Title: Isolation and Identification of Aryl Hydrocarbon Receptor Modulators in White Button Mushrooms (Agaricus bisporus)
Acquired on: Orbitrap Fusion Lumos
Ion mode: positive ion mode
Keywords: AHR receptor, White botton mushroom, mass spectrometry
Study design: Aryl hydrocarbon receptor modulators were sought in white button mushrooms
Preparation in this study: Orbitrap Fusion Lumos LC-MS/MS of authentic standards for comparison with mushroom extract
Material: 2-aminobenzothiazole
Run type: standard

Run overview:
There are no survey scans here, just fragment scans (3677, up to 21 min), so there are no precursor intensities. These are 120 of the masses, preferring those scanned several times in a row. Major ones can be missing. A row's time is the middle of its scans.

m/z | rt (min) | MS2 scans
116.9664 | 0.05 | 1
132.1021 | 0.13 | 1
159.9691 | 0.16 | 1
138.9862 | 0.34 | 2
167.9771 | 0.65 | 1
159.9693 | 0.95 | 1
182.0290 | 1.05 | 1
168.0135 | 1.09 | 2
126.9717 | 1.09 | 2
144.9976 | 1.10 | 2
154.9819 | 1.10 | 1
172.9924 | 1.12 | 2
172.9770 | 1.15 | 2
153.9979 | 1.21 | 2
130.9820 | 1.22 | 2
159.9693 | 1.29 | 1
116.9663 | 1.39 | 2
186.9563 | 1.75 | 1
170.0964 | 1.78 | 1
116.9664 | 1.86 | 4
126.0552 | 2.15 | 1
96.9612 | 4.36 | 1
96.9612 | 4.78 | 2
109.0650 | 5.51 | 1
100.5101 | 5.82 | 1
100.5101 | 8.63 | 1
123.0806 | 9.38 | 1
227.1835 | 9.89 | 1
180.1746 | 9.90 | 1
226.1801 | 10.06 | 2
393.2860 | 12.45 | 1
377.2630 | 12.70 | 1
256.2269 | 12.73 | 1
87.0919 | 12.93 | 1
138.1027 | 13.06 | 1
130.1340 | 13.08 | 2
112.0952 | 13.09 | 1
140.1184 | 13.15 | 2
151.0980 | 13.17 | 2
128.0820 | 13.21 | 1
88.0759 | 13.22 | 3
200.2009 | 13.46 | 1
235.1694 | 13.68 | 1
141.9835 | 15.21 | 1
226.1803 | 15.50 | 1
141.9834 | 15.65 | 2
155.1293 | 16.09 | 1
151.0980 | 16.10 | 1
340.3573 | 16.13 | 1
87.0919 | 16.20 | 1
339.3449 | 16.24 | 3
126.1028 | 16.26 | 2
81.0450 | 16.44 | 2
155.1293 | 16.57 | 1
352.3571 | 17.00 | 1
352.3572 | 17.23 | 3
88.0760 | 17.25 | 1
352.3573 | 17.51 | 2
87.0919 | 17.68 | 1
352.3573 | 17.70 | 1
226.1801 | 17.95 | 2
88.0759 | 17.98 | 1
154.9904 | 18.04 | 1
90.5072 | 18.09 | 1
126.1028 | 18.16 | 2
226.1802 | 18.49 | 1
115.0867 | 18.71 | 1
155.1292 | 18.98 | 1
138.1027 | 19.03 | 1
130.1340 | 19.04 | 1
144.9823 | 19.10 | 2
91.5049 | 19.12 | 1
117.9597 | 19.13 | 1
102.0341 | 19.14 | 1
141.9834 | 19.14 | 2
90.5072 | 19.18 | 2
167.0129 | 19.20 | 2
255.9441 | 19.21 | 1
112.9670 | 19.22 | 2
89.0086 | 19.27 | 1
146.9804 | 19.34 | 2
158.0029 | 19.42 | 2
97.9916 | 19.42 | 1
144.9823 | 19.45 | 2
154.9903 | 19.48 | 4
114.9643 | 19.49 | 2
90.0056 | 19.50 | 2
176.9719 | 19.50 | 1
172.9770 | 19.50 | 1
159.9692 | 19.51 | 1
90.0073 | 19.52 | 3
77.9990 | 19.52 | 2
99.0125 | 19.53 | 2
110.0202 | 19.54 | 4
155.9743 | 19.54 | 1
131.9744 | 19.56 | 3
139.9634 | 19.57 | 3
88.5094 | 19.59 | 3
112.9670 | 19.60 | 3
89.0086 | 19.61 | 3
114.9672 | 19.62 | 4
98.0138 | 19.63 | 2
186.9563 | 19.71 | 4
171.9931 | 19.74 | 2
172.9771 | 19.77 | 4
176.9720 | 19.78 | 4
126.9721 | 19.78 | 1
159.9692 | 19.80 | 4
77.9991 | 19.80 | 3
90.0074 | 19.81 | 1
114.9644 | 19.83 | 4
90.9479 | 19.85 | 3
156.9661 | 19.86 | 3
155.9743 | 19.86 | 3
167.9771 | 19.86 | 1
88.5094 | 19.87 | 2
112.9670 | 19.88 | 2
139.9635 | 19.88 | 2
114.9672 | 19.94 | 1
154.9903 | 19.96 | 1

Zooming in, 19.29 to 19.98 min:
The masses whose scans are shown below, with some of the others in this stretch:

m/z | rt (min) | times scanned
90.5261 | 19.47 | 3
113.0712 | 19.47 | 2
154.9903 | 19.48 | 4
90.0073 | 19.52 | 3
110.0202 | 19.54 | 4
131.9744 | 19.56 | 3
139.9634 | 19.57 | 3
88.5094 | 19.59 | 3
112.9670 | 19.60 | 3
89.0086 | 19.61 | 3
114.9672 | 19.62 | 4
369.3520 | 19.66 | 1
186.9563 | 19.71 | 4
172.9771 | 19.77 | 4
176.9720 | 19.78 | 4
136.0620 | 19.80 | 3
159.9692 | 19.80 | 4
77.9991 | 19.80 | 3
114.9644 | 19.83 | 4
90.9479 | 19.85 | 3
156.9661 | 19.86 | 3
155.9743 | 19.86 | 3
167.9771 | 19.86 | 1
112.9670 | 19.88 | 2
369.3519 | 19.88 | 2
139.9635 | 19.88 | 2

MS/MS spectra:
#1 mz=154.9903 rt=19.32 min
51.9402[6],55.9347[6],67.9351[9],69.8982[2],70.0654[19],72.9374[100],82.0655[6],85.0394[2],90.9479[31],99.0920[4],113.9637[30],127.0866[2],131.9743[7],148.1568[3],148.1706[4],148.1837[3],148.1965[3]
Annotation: Likely inorganic or metal-containing ion.

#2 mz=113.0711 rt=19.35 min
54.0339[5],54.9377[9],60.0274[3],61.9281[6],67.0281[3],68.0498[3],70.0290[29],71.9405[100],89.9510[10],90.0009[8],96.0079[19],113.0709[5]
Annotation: Tentative composition C5H9N2O+. This spectrum alone may not be enough to confirm it. Some main peaks are unassigned, so the spectrum may be mixed.

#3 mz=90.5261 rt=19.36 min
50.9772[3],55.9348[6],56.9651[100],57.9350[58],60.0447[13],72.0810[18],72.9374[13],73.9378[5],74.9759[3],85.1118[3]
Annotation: Not annotated.

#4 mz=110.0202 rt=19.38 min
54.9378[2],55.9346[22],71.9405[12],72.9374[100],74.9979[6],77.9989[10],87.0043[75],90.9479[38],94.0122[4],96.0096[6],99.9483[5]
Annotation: Likely inorganic or metal-containing ion.

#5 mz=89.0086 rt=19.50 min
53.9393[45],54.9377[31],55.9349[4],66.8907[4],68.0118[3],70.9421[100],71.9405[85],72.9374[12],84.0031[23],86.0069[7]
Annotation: Likely inorganic or metal-containing ion.

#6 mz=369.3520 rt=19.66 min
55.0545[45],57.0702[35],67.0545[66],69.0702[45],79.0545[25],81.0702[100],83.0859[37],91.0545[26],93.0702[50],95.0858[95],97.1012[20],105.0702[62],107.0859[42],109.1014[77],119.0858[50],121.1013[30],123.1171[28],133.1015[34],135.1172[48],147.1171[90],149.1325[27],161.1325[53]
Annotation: Ion formula C27H45+; adduct and structure open.
Peaks: 161.1325 C12H17+; 149.1325 C11H17+; 147.1171 C11H15+; 135.1172 C10H15+; 133.1015 C10H13+; 123.1171 C9H15+; 121.1013 C9H13+; 119.0858 C9H11+; 109.1014 C8H13+; 107.0859 C8H11+; 105.0702 C8H9+; 97.1012 C7H13+; 95.0858 C7H11+; 93.0702 C7H9+; 91.0545 C7H7+; 83.0859 C6H11+; 81.0702 C6H9+; 79.0545 C6H7+; 69.0702 C5H9+; 67.0545 C5H7+; 57.0702 C4H9+; 55.0545 C4H7+

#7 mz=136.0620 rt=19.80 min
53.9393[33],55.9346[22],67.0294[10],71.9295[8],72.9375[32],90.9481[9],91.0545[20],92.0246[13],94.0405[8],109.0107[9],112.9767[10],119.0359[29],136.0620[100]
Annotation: Ion formula C5H6N5+; adduct and structure open.

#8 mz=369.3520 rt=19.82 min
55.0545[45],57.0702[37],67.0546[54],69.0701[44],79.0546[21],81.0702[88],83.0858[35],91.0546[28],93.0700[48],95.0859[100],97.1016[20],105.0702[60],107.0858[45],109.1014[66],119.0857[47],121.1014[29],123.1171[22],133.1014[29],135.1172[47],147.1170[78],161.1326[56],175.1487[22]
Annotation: Ion formula C27H45+; adduct and structure open.
Peaks: 175.1487 C13H19+; 161.1326 C12H17+; 147.1170 C11H15+; 135.1172 C10H15+; 133.1014 C10H13+; 123.1171 C9H15+; 121.1014 C9H13+; 119.0857 C9H11+; 109.1014 C8H13+; 107.0858 C8H11+; 105.0702 C8H9+; 97.1016 C7H13+; 95.0859 C7H11+; 93.0700 C7H9+; 91.0546 C7H7+; 83.0858 C6H11+; 81.0702 C6H9+; 79.0546 C6H7+; 69.0701 C5H9+; 67.0546 C5H7+; 57.0702 C4H9+; 55.0545 C4H7+

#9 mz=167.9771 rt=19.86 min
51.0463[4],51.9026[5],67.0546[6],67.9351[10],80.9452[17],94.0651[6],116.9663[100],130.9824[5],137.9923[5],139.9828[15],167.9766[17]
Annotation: Likely inorganic or metal-containing ion.

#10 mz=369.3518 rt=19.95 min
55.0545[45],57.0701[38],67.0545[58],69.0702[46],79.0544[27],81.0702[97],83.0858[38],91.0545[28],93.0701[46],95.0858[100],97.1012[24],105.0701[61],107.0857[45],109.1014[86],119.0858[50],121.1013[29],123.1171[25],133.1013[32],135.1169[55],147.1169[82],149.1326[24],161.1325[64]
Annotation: Ion formula C27H45+; adduct and structure open.
Peaks: 161.1325 C12H17+; 149.1326 C11H17+; 147.1169 C11H15+; 135.1169 C10H15+; 133.1013 C10H13+; 123.1171 C9H15+; 121.1013 C9H13+; 119.0858 C9H11+; 109.1014 C8H13+; 107.0857 C8H11+; 105.0701 C8H9+; 97.1012 C7H13+; 95.0858 C7H11+; 93.0701 C7H9+; 91.0545 C7H7+; 83.0858 C6H11+; 81.0702 C6H9+; 79.0544 C6H7+; 69.0702 C5H9+; 67.0545 C5H7+; 57.0701 C4H9+; 55.0545 C4H7+

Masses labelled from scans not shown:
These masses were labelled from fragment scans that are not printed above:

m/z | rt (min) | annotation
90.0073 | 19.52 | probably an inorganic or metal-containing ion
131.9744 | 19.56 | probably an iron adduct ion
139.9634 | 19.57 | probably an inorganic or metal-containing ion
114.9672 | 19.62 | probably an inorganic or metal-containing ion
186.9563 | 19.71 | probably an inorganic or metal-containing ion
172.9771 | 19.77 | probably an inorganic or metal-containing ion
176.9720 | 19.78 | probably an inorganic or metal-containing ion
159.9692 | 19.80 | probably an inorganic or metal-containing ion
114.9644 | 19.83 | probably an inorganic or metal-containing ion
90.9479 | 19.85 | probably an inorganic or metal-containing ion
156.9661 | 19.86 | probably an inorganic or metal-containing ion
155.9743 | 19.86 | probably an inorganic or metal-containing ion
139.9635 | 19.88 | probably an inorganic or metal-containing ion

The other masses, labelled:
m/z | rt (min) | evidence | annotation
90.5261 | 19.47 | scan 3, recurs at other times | unknown (perhaps background, or a peak's tail)
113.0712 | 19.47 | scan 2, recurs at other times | tentatively C5H9N2O+ (the spectrum may be mixed) (perhaps background, or a peak's tail)
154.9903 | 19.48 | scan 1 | probably an inorganic or metal-containing ion
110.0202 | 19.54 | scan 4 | probably an inorganic or metal-containing ion
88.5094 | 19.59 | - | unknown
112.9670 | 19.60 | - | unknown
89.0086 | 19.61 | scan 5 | probably an inorganic or metal-containing ion
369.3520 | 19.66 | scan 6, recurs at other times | C27H45+ (perhaps background, or a peak's tail)
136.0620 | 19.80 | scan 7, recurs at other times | probably C5H6N5+ (perhaps background, or a peak's tail)
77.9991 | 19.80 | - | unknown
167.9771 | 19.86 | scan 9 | probably an inorganic or metal-containing ion
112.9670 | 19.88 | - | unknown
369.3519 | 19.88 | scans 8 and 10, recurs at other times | C27H45+ (perhaps background, or a peak's tail)